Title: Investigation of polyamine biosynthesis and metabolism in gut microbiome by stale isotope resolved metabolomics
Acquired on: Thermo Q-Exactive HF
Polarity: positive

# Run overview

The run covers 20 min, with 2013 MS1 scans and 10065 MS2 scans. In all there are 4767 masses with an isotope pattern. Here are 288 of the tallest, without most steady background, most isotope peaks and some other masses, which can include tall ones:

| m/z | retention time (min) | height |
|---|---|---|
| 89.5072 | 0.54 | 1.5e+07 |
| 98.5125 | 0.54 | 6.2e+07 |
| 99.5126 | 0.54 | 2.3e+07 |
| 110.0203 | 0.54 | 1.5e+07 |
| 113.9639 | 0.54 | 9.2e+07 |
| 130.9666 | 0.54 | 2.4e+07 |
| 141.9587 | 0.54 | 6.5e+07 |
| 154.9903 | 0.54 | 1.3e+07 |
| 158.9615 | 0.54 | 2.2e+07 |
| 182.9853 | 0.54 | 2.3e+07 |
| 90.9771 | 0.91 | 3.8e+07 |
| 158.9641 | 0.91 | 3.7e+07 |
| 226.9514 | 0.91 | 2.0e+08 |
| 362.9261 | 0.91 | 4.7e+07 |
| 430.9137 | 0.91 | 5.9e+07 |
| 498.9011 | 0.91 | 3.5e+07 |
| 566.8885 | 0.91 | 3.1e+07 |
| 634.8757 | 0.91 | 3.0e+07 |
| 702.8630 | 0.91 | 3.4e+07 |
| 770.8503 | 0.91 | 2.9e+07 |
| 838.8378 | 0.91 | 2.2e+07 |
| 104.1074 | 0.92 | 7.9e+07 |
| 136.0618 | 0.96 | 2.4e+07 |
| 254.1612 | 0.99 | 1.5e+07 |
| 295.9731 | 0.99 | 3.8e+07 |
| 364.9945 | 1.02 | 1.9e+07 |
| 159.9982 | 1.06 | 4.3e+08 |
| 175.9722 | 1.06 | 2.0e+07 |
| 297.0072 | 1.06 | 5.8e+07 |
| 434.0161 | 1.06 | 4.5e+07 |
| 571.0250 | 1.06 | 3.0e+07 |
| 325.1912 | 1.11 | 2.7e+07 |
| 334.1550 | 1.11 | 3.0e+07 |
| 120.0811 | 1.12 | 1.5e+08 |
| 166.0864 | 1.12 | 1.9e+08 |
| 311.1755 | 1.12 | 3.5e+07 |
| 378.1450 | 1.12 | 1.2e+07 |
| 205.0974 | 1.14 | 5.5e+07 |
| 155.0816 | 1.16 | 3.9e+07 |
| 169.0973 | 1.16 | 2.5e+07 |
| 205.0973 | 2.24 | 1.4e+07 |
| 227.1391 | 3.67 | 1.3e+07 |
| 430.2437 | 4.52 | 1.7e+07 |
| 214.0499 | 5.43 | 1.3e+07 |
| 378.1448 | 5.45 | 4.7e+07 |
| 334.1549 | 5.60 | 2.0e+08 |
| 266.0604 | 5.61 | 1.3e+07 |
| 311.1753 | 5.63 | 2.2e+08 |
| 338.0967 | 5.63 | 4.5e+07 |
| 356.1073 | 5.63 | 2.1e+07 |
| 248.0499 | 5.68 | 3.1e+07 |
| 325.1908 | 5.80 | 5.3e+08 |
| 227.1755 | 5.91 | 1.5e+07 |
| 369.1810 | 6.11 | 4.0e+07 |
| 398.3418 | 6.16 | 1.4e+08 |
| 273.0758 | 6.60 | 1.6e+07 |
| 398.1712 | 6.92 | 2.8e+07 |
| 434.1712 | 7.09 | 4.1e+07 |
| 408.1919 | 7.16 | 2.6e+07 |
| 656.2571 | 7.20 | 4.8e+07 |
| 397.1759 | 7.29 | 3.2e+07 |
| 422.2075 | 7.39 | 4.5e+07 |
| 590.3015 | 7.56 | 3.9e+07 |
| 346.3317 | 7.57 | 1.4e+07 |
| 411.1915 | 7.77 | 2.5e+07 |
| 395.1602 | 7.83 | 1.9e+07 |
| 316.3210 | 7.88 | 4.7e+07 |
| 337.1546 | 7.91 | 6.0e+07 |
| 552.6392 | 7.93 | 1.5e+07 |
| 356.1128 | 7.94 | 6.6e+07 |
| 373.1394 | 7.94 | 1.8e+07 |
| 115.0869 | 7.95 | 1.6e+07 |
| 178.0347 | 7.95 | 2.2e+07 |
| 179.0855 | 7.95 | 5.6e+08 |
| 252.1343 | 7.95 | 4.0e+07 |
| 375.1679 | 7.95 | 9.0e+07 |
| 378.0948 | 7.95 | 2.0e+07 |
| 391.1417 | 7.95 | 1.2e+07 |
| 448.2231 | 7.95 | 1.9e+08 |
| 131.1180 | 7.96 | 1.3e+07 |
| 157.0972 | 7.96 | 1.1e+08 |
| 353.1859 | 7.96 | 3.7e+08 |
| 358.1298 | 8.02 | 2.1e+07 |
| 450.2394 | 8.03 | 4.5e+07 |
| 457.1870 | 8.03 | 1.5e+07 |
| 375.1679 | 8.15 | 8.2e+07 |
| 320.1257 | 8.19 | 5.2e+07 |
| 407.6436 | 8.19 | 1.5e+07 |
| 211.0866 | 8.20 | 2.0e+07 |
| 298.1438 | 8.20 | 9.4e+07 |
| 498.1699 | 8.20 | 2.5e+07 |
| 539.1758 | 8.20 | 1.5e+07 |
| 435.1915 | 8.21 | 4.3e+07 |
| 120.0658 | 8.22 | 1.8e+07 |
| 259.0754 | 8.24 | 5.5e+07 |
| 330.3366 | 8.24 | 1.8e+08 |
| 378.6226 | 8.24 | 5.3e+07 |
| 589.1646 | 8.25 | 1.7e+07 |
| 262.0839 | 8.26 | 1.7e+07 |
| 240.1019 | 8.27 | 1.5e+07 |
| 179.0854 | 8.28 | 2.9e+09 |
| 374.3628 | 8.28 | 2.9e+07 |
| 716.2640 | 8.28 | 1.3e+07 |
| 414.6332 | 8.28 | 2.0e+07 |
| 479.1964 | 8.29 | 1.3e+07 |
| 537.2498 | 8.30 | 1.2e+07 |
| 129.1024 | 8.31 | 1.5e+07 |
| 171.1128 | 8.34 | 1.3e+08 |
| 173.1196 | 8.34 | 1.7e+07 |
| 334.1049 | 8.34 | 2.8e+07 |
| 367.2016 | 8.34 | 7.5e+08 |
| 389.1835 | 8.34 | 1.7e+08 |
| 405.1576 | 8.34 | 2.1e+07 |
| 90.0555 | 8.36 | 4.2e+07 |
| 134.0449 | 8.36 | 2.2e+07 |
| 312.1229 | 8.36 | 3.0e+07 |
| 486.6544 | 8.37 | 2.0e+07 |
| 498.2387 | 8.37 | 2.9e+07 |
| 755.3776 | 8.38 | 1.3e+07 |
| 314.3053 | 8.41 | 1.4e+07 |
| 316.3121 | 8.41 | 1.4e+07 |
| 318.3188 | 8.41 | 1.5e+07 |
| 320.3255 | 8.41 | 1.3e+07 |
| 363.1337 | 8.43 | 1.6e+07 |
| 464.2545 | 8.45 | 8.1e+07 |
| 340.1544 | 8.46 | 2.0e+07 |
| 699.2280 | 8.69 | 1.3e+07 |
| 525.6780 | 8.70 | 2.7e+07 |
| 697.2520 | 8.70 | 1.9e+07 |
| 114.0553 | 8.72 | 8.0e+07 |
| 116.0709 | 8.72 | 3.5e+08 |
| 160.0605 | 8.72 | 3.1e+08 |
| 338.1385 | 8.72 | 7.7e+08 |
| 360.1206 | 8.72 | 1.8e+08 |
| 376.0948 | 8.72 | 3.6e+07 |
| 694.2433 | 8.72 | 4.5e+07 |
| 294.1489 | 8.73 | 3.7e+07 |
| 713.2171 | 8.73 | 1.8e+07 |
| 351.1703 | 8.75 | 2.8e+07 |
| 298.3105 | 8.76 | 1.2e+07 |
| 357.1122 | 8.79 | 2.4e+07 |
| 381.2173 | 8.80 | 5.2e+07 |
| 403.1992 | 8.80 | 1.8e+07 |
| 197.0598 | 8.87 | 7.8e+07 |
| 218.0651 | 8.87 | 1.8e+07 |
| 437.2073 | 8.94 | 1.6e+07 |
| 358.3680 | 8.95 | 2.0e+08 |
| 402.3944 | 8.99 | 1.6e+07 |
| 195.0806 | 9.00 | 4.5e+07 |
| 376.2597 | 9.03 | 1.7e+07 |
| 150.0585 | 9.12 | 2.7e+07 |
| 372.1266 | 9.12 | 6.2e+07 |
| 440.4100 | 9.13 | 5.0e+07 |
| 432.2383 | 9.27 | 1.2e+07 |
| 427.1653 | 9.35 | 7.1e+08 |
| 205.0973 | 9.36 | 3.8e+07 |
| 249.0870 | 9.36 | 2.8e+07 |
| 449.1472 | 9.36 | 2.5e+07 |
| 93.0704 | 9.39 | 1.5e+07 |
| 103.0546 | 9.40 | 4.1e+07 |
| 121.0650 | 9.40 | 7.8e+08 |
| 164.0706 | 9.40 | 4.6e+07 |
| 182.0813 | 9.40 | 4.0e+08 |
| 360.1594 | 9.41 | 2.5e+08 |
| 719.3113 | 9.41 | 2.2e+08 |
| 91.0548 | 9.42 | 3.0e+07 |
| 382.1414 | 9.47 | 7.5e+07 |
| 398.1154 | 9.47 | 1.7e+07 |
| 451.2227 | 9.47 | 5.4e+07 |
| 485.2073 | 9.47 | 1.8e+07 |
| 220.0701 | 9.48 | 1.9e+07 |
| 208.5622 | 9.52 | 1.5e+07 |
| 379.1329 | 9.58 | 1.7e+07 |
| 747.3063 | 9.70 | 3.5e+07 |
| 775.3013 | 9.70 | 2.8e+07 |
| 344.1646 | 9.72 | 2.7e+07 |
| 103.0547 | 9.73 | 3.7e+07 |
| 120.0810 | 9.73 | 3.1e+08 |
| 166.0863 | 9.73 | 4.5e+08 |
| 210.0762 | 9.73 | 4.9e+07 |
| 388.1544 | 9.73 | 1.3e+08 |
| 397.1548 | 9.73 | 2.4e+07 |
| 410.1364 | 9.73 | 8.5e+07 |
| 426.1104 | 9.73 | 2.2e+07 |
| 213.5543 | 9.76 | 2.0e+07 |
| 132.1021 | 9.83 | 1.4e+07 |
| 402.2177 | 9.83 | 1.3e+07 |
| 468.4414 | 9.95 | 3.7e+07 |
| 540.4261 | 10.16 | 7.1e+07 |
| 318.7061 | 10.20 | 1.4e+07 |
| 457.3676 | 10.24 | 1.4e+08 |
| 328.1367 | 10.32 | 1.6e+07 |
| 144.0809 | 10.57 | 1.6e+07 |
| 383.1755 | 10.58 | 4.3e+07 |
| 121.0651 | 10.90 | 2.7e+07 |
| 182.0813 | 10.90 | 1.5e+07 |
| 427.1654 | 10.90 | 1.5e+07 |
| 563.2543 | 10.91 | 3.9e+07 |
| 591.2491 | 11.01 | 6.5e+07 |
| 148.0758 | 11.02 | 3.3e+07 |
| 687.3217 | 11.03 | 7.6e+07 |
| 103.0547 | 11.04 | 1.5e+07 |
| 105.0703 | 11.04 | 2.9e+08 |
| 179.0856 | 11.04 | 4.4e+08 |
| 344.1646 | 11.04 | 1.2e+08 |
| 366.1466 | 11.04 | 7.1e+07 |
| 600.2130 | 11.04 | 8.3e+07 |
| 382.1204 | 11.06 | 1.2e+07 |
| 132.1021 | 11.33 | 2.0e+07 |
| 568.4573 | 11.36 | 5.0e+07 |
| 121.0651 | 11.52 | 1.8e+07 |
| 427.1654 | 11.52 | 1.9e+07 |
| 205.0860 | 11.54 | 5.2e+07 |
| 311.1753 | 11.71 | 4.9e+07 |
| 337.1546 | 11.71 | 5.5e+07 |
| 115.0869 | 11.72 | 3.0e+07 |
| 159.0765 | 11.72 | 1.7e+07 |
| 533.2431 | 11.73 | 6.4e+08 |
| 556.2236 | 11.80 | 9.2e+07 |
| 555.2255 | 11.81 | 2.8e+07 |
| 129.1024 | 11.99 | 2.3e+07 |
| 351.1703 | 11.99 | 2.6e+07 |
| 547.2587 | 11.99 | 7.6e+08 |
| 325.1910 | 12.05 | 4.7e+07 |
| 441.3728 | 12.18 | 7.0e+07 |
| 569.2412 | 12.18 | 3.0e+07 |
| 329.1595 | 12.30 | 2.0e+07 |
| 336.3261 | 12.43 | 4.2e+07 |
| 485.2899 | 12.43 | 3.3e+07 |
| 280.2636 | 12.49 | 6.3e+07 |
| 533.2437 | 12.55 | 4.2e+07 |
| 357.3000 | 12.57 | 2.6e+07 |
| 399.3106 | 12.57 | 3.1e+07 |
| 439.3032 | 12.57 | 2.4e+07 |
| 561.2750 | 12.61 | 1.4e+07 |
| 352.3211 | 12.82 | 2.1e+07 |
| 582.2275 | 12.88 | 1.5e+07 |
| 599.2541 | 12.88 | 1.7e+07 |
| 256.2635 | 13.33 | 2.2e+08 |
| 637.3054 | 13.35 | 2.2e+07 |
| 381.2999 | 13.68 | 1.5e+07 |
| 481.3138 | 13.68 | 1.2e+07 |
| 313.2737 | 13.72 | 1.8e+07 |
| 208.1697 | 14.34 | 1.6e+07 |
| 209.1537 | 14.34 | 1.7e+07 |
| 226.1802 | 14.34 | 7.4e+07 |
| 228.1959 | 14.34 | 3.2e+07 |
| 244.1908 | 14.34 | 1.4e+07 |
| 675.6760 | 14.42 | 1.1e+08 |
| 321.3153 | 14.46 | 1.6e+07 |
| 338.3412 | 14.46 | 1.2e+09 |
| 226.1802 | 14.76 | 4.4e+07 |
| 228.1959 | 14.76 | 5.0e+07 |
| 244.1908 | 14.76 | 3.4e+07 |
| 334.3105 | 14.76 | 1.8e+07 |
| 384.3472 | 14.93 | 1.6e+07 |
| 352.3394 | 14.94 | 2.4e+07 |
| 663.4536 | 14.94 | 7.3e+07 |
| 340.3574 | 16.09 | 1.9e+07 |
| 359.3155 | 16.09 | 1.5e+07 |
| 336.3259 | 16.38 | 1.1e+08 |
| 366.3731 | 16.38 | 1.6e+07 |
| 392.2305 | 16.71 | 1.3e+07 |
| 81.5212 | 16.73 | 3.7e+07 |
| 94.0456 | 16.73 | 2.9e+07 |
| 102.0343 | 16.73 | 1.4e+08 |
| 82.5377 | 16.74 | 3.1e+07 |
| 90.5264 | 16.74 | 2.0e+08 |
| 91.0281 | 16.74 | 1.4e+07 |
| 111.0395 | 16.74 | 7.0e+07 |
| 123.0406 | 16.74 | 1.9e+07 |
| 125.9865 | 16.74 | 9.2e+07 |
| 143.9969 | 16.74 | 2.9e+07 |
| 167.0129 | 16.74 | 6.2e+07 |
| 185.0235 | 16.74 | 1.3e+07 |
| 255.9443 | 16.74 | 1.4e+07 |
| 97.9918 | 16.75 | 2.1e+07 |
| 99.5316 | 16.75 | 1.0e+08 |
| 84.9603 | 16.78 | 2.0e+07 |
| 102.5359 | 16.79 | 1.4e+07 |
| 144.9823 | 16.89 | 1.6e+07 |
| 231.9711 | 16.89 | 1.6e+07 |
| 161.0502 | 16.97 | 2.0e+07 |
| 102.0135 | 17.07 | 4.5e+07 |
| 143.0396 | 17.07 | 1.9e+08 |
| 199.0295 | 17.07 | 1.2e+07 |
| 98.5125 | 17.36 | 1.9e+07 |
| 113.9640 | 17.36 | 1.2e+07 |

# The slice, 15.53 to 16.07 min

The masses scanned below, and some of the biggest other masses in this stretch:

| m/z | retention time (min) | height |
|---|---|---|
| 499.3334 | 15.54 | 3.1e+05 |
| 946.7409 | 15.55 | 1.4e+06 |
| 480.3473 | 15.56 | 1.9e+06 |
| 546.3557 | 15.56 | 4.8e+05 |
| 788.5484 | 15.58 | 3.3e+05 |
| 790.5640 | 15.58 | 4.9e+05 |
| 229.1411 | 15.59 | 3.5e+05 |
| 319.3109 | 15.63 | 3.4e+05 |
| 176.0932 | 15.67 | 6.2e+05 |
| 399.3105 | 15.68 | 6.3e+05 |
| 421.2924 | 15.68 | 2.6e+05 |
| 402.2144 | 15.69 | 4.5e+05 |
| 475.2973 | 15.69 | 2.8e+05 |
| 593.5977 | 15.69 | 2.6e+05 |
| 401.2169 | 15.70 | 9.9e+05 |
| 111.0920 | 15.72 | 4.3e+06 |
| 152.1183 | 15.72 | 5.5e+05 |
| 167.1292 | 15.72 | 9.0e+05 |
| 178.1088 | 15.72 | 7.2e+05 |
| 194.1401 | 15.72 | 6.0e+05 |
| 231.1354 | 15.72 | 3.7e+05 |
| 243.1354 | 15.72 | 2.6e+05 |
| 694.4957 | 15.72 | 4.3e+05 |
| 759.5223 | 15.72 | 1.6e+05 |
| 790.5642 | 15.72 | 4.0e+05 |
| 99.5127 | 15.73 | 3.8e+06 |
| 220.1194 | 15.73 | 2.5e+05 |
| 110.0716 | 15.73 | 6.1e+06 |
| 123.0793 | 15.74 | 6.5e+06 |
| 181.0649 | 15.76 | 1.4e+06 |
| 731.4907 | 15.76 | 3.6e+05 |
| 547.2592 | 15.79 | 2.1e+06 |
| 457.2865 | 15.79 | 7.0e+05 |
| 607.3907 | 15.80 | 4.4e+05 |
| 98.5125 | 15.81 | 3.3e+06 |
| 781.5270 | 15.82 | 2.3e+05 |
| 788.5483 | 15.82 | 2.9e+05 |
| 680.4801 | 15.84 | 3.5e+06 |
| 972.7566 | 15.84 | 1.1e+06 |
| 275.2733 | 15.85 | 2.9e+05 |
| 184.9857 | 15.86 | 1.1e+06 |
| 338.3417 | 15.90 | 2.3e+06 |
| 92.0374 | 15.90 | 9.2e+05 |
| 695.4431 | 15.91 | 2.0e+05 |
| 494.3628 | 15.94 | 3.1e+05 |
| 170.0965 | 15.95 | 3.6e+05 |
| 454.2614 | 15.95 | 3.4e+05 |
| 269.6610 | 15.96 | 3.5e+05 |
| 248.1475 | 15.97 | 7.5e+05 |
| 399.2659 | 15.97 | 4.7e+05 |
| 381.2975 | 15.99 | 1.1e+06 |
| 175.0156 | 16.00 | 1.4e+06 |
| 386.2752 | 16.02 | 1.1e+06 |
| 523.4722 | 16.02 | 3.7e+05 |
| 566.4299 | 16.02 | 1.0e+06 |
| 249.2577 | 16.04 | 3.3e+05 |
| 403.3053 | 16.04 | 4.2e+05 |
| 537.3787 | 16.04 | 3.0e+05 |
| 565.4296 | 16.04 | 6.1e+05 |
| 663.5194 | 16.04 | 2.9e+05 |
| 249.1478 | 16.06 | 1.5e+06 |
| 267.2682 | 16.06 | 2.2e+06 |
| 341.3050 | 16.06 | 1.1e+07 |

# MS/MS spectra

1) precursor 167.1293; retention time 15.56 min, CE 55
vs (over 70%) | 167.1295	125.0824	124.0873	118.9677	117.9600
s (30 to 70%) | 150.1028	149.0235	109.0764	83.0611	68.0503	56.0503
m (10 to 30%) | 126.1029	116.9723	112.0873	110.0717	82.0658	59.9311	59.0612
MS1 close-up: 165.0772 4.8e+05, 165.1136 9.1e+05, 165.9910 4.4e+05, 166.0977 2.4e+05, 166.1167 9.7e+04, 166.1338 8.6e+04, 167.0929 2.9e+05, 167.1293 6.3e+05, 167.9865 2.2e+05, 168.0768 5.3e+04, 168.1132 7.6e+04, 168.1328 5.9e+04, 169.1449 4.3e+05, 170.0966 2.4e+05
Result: Tentative composition C8H15N4+. (p = 0.81).
Annotated peaks:
56.0503 C3H6N+ loss of C5H9N3
59.0612 C2H7N2+ loss of C6H8N2
68.0503 C4H6N+ loss of C4H9N3
82.0658 C5H8N+ loss of C3H7N3
83.0611 C4H7N2+ loss of C4H8N2
109.0764 C6H9N2+ loss of C2H6N2
110.0717 C5H8N3+ loss of C3H7N
112.0873 C5H10N3+ loss of C3H5N
124.0873 C6H10N3+ loss of C2H5N
125.0824 C5H9N4+ loss of C3H6
126.1029 C6H12N3+ loss of C2H3N
150.1028 C8H12N3+ loss of NH3
167.1295 C8H15N4+ (precursor)

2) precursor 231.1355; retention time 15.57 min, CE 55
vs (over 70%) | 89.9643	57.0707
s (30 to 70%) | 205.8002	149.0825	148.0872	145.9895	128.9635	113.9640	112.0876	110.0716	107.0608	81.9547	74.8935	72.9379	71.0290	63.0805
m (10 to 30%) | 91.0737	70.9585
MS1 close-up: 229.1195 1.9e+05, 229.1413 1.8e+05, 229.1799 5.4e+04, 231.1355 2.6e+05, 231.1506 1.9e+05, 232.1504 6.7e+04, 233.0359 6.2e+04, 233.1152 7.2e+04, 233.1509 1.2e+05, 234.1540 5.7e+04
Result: Ion formula C11H15N6+; adduct and structure open. Another ion of the same compound would help confirm this. Much of the strong signal is not assigned to this ion.

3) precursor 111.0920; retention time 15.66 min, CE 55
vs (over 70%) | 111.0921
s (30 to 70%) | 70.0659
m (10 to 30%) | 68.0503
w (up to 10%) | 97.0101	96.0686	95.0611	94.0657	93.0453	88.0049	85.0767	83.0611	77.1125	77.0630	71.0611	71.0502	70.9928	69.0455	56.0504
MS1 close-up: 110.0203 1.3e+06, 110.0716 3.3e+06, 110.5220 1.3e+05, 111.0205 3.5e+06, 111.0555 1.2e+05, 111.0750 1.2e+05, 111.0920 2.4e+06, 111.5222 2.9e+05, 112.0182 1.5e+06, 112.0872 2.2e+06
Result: Ion formula C6H11N2+; adduct and structure open. (p = 1.00).
Annotated peaks:
56.0504 C3H6N+ loss of C3H5N
68.0503 C4H6N+ loss of C2H5N
69.0455 C3H5N2+ loss of C3H6
70.0659 C4H8N+ loss of C2H3N
71.0611 C3H7N2+ loss of C3H4
83.0611 C4H7N2+ loss of C2H4
85.0767 C4H9N2+ loss of C2H2
94.0657 C6H8N+ loss of NH3
95.0611 C5H7N2+ loss of CH4
111.0921 C6H11N2+ (precursor)

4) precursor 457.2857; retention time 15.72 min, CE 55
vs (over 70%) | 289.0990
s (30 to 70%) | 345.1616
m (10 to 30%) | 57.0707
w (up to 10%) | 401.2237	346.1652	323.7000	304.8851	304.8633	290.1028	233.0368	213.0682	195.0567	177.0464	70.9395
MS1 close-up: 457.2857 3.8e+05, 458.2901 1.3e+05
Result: C28H42O3P+; most likely C28H41O3P as [M+H]+. No structure assigned.

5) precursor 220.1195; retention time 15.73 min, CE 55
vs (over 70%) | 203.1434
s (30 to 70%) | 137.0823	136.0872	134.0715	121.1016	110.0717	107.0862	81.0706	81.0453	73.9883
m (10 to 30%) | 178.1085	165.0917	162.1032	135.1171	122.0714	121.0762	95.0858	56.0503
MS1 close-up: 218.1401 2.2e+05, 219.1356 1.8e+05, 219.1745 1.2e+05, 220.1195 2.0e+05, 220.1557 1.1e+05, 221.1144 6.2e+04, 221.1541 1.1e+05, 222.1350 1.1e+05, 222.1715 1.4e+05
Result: Ion formula C10H14N5O+; adduct and structure open. Another ion of the same compound would help confirm this. (p = 0.97).
Annotated peaks:
56.0503 C3H6N+ loss of C7H8N4O
81.0453 C4H5N2+ loss of C6H9N3O
81.0706 C6H9+ loss of C4H5N5O
95.0858 C7H11+ loss of C3H3N5O
110.0717 C5H8N3+ loss of C5H6N2O
121.0762 C7H9N2+ loss of C3H5N3O
122.0714 C6H8N3+ loss of C4H6N2O
134.0715 C7H8N3+ loss of C3H6N2O
136.0872 C7H10N3+ loss of C3H4N2O
137.0823 C6H9N4+ loss of C4H5NO
162.1032 C9H12N3+ loss of CH2N2O

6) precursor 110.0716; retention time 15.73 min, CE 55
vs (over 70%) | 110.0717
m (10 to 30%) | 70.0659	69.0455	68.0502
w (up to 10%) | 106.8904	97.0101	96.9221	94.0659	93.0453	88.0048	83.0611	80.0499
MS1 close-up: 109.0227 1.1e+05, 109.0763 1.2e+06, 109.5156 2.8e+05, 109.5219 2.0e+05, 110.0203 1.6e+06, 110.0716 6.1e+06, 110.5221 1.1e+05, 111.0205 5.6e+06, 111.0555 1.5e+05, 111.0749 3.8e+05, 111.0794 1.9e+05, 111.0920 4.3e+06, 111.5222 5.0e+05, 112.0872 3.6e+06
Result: Ion formula C5H8N3+; adduct and structure open. (p = 1.00).
Annotated peaks:
68.0502 C4H6N+ loss of CH2N2
69.0455 C3H5N2+ loss of C2H3N
70.0659 C4H8N+ loss of CN2
83.0611 C4H7N2+ loss of HCN
93.0453 C5H5N2+ loss of NH3
110.0717 C5H8N3+ (precursor)

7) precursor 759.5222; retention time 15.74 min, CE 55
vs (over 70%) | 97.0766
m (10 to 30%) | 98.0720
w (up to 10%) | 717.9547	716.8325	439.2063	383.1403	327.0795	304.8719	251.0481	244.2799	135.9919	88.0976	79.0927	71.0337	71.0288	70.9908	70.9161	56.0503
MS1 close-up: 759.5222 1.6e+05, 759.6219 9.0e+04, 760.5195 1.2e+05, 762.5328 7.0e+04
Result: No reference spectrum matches. No formula scored well. Low-mass fragments fit 98.0720 C4H8N3+, 97.0766 C5H9N2+.

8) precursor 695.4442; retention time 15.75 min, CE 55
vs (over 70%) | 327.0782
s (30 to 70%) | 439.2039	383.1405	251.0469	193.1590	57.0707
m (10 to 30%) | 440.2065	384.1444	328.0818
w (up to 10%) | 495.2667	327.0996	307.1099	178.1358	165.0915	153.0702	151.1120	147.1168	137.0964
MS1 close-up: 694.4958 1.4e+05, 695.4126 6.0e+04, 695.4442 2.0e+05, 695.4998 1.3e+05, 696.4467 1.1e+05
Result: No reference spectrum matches. No formula scored well. Low-mass fragments fit 151.1120 C10H15O+, 137.0964 C9H13O+.

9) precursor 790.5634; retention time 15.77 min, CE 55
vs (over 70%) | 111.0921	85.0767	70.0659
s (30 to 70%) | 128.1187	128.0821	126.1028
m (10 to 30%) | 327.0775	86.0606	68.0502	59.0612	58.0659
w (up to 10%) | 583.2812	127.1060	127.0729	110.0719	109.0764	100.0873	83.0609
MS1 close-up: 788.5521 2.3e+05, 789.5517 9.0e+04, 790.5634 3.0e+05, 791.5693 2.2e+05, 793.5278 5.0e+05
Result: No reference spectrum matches. No formula scored well. Low-mass fragments fit 128.1187 C6H14N3+, 128.0821 C5H10N3O+, 126.1028 C6H12N3+, 111.0921 C6H11N2+, 110.0719 C5H8N3+, 109.0764 C6H9N2+, 100.0873 C4H10N3+, 86.0606 C4H8NO+, 85.0767 C4H9N2+, 83.0609 C4H7N2+, 70.0659 C4H8N+, 68.0502 C4H6N+. Commonly read as 70.0659 (proline immonium), though other structures fit.

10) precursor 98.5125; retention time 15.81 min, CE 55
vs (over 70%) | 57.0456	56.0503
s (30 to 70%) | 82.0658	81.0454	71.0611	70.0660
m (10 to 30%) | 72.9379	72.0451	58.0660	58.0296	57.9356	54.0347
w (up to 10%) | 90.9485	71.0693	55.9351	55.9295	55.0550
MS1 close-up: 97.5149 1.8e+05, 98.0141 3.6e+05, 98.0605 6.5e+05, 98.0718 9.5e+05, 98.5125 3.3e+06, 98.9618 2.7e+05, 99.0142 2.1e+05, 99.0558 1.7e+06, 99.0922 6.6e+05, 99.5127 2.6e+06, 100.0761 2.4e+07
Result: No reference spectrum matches. No formula scored well. The spectrum may be mixed.

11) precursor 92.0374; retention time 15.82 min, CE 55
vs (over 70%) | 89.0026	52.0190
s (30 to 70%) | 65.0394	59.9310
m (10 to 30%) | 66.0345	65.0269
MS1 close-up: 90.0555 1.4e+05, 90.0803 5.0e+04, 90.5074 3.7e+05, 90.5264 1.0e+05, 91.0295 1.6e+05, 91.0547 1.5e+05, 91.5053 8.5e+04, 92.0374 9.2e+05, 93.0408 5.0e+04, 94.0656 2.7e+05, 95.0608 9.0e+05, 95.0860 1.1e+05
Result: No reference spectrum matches. No formula scored well. Neutral losses: HCN to 65.0269.

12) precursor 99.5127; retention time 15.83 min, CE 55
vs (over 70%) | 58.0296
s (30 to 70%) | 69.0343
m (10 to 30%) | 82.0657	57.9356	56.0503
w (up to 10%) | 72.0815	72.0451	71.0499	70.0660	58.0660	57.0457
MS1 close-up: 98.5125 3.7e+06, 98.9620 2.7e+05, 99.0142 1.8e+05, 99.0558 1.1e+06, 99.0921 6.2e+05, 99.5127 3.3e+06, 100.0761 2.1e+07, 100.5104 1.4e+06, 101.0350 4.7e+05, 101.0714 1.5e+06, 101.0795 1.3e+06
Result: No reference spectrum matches. No formula scored well. The spectrum may be mixed.

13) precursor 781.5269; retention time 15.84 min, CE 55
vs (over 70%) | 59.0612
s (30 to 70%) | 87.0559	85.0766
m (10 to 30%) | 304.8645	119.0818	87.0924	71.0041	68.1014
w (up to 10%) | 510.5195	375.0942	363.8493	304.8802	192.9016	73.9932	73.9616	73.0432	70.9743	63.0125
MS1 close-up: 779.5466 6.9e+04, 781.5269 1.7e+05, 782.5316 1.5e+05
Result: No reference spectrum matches. No formula scored well. Low-mass fragments fit 119.0818 C4H11N2O2+, 87.0924 C4H11N2+, 87.0559 C3H7N2O+, 85.0766 C4H9N2+.

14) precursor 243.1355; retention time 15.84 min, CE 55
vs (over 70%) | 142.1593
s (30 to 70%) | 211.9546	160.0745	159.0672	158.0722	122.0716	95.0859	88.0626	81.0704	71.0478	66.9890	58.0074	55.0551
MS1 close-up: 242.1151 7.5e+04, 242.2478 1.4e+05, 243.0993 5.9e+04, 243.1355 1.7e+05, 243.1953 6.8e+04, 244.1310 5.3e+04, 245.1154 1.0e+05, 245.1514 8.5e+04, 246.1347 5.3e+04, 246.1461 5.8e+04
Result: Ion formula C12H15N6+; adduct and structure open. Another ion of the same compound would help confirm this. (p = 0.92).
Annotated peaks:
55.0551 C4H7+ loss of C8H8N6
81.0704 C6H9+ loss of C6H6N6
95.0859 C7H11+ loss of C5H4N6
122.0716 C6H8N3+ loss of C6H7N3
158.0722 C9H8N3+ loss of C3H7N3
159.0672 C8H7N4+ loss of C4H8N2
160.0745 C8H8N4+•

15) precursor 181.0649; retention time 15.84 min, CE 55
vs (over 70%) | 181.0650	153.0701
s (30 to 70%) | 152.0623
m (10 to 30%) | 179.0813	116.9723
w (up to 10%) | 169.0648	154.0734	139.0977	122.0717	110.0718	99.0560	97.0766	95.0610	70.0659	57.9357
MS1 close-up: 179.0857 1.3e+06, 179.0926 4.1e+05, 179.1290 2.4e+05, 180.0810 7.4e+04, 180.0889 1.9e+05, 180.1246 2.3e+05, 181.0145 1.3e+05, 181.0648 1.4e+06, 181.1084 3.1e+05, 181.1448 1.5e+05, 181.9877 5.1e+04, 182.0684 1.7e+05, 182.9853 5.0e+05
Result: Tentative composition C13H9O+. The call may need more than this one scan. (p = 0.84).
Annotated peaks:
152.0623 C12H8+•
153.0701 C12H9+ loss of CO
181.0650 C13H9O+ (precursor)
Possible structures for C13H8O [M+H]+ (probability):
Fluorenone, O=C1c2ccccc2-c2ccccc21 0.35
Phenalen-1-one, O=C1C=Cc2cccc3cccc1c23 0.06
other 0.59

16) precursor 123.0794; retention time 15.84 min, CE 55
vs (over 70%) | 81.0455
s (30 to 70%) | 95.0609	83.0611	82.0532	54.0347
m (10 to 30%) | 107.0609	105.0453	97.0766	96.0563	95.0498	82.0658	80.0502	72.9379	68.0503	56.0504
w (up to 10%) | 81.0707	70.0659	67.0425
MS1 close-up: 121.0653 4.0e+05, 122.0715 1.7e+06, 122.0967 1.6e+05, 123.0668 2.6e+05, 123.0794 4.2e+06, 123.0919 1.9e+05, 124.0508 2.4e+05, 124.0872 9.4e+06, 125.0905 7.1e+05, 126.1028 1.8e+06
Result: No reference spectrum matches. No formula scored well. Low-mass fragments fit 107.0609 C6H7N2+, 96.0563 C4H6N3+, 95.0609 C5H7N2+, 95.0498 C6H7O+, 83.0611 C4H7N2+, 82.0658 C5H8N+, 81.0707 C6H9+, 81.0455 C4H5N2+, 80.0502 C5H6N+, 70.0659 C4H8N+.

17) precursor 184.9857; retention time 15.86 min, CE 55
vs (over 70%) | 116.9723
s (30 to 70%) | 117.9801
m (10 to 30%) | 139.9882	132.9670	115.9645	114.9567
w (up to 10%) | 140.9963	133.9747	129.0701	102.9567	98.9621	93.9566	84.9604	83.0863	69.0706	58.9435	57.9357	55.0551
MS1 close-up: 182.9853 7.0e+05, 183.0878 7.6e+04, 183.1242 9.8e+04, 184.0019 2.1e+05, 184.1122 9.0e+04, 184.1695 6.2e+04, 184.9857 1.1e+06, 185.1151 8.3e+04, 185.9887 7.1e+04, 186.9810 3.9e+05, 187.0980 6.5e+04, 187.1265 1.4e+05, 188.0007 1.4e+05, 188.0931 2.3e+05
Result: Reads as inorganic or metal-containing ion. (p = 0.80)

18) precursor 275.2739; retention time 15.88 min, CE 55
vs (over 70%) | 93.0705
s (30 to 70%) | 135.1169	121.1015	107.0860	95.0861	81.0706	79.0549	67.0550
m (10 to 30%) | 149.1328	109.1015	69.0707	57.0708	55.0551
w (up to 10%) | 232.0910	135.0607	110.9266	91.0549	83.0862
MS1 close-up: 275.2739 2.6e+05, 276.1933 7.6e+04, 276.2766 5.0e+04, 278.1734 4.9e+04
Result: Ion formula C20H35+; adduct and structure open. (p = 1.00).
Annotated peaks:
55.0551 C4H7+
57.0708 C4H9+
67.0550 C5H7+
69.0707 C5H9+
79.0549 C6H7+ loss of C14H28
81.0706 C6H9+ loss of C14H26
83.0862 C6H11+ loss of C14H24
91.0549 C7H7+ loss of C13H28
93.0705 C7H9+ loss of C13H26
95.0861 C7H11+ loss of C13H24
107.0860 C8H11+ loss of C12H24
109.1015 C8H13+ loss of C12H22
121.1015 C9H13+ loss of C11H22
135.1169 C10H15+ loss of C10H20
149.1328 C11H17+ loss of C9H18
Possible structures for C20H36O [M+H-H2O]+ (probability):
icosa-9,11,14-trien-8-ol, CCCCCC=CCC=CC=CC(O)CCCCCCC 0.06
6R,7S-Epoxy-3Z,9Z-eicosadiene, CCC=CCC1OC1CC=CCCCCCCCCCC 0.04
other 0.90

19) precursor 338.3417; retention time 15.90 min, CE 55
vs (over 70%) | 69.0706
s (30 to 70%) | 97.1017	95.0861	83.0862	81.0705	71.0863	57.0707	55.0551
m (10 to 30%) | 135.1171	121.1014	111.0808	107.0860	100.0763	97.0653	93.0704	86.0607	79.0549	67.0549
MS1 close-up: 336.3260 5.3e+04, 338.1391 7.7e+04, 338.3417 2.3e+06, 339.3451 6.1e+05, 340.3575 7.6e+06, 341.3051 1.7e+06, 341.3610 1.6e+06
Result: A weak lead: FA 22:1 amide, C22H43NO, [M+H]+. (p = 0.55).
Annotated peaks:
55.0551 C4H7+
57.0707 C4H9+
67.0549 C5H7+
69.0706 C5H9+
71.0863 C5H11+
79.0549 C6H7+
81.0705 C6H9+
83.0862 C6H11+
86.0607 C4H8NO+
93.0704 C7H9+
95.0861 C7H11+
97.0653 C6H9O+
97.1017 C7H13+
100.0763 C5H10NO+
107.0860 C8H11+
111.0808 C7H11O+
121.1014 C9H13+
135.1171 C10H15+

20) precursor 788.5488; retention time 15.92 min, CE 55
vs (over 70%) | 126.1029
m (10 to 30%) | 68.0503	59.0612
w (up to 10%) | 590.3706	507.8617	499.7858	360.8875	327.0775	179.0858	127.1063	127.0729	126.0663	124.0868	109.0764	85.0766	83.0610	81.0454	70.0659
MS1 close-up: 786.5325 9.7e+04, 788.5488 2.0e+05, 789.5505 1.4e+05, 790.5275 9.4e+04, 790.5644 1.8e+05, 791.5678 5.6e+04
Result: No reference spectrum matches. No formula scored well. Low-mass fragments fit 126.1029 C6H12N3+, 109.0764 C6H9N2+, 85.0766 C4H9N2+, 83.0610 C4H7N2+.

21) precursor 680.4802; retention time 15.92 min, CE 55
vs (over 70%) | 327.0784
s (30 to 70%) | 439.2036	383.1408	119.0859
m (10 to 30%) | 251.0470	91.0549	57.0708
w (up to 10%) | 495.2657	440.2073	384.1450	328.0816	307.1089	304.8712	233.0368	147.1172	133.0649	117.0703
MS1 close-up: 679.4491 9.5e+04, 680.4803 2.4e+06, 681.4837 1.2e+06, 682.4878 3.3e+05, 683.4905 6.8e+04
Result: C42H67NO4P+; most likely C42H63O4P as [M+NH4]+. No structure assigned. (p = 0.82). Class: Organic phosphoric acids and derivatives.
Annotated peaks:
57.0708 C4H9+
91.0549 C7H7+
119.0859 C9H11+
147.1172 C11H15+
233.0368 C12H10O3P+
251.0470 C12H12O4P+
327.0784 C18H16O4P+
Possible structures for C42H63O4P [M+NH4]+ (probability):
Tris(2,4-di-tert-butylphenyl)phosphate, CC(C)(C)c1ccc(OP(=O)(Oc2ccc(C(C)(C)C)cc2C(C)(C)C)Oc2ccc(C(C)(C)C)cc2C(C)(C)C)c(C(C)(C)C)c1 0.24
tris[2-(2,4,4-trimethylpentan-2-yl)phenyl] phosphate, CC(C)(C)CC(C)(C)c1ccccc1OP(=O)(Oc1ccccc1C(C)(C)CC(C)(C)C)Oc1ccccc1C(C)(C)CC(C)(C)C 0.04
tris[4-(2,4,4-trimethylpentan-2-yl)phenyl] phosphate, CC(C)(C)CC(C)(C)c1ccc(OP(=O)(Oc2ccc(C(C)(C)CC(C)(C)C)cc2)Oc2ccc(C(C)(C)CC(C)(C)C)cc2)cc1 0.03
other 0.69

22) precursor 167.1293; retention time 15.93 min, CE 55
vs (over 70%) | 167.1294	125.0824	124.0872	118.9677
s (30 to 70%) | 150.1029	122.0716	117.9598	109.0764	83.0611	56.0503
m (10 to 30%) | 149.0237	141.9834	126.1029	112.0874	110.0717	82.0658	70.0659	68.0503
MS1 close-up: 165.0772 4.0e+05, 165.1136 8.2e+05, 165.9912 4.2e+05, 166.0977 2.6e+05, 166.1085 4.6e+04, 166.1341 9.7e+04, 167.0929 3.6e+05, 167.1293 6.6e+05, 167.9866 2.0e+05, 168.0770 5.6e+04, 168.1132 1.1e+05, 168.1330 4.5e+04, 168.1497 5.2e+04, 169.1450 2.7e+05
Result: Tentative composition C8H15N4+. (p = 0.81).
Annotated peaks:
56.0503 C3H6N+ loss of C5H9N3
68.0503 C4H6N+ loss of C4H9N3
70.0659 C4H8N+ loss of C4H7N3
82.0658 C5H8N+ loss of C3H7N3
83.0611 C4H7N2+ loss of C4H8N2
109.0764 C6H9N2+ loss of C2H6N2
110.0717 C5H8N3+ loss of C3H7N
112.0874 C5H10N3+ loss of C3H5N
122.0716 C6H8N3+ loss of C2H7N
124.0872 C6H10N3+ loss of C2H5N
125.0824 C5H9N4+ loss of C3H6
126.1029 C6H12N3+ loss of C2H3N
150.1029 C8H12N3+ loss of NH3
167.1294 C8H15N4+ (precursor)

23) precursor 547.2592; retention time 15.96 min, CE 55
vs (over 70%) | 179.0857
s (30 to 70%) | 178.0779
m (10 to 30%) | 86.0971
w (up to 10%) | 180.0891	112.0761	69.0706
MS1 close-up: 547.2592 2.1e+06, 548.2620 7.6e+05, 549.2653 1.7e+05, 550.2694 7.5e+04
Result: Tentative composition C35H35N2O4+. (p = 0.87).
Annotated peaks:
69.0706 C5H9+
86.0971 C5H12N+
178.0779 C14H10+•
179.0857 C14H11+

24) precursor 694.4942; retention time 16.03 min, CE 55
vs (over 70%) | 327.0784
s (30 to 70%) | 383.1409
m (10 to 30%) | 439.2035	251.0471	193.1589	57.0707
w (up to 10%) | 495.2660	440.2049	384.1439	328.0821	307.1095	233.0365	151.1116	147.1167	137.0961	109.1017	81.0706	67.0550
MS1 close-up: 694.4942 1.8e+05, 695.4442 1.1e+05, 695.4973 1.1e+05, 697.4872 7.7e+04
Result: Tentative composition C43H69NO4P+.

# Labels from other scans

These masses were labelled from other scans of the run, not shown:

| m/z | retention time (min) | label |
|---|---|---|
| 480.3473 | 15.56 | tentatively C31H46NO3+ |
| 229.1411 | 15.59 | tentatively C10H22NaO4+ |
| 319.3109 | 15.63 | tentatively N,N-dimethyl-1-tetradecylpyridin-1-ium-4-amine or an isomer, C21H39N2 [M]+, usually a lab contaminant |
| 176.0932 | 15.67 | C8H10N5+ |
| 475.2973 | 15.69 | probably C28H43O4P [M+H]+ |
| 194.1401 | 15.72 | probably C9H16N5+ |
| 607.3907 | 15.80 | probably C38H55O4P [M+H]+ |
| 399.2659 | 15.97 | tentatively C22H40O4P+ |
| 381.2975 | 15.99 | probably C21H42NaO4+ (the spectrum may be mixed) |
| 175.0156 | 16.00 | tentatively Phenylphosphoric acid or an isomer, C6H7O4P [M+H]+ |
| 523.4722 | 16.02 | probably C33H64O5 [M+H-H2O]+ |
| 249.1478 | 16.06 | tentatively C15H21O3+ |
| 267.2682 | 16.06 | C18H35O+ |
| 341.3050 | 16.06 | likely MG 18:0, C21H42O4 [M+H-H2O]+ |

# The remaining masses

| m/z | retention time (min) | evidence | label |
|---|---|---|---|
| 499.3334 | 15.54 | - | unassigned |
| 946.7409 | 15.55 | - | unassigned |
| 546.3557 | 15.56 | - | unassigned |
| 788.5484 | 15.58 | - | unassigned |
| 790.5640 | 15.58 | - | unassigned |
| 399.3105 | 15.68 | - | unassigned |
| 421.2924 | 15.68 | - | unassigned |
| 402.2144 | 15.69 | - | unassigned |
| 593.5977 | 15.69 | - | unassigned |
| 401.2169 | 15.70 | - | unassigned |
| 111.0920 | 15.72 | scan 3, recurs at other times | C6H11N2+ (perhaps background, or a peak's tail) |
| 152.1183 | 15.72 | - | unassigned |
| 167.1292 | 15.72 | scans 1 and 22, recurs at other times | tentatively C8H15N4+ (perhaps background, or a peak's tail) |
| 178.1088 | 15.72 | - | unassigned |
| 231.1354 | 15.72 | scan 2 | probably C11H15N6+ (the spectrum may be mixed) |
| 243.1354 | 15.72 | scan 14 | probably C12H15N6+ |
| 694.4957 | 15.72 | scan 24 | tentatively C43H69NO4P+ |
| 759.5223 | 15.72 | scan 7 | unassigned |
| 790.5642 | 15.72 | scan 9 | unassigned |
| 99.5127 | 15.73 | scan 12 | unassigned |
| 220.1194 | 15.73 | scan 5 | probably C10H14N5O+ |
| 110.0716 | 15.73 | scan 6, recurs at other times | C5H8N3+ (perhaps background, or a peak's tail) |
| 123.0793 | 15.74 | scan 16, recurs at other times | unassigned (perhaps background, or a peak's tail) |
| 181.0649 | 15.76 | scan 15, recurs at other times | tentatively C13H9O+ (perhaps background, or a peak's tail) |
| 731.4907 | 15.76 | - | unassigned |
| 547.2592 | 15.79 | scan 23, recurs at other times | tentatively C35H35N2O4+ (perhaps background, or a peak's tail) |
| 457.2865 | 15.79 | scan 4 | probably C28H41O3P [M+H]+ |
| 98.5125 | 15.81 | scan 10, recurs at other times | unassigned (perhaps background, or a peak's tail) |
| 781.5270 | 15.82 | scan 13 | unassigned |
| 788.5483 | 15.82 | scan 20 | unassigned |
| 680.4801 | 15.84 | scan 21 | probably C42H63O4P [M+NH4]+ |
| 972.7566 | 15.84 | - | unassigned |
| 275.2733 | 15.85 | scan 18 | C20H35+ |
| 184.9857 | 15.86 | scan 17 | probably an inorganic or metal-containing ion |
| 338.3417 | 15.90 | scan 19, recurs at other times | tentatively FA 22:1 amide, C22H43NO [M+H]+, usually a lab contaminant (perhaps background, or a peak's tail) |
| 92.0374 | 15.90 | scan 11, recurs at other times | unassigned (perhaps background, or a peak's tail) |
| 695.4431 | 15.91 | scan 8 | unassigned |
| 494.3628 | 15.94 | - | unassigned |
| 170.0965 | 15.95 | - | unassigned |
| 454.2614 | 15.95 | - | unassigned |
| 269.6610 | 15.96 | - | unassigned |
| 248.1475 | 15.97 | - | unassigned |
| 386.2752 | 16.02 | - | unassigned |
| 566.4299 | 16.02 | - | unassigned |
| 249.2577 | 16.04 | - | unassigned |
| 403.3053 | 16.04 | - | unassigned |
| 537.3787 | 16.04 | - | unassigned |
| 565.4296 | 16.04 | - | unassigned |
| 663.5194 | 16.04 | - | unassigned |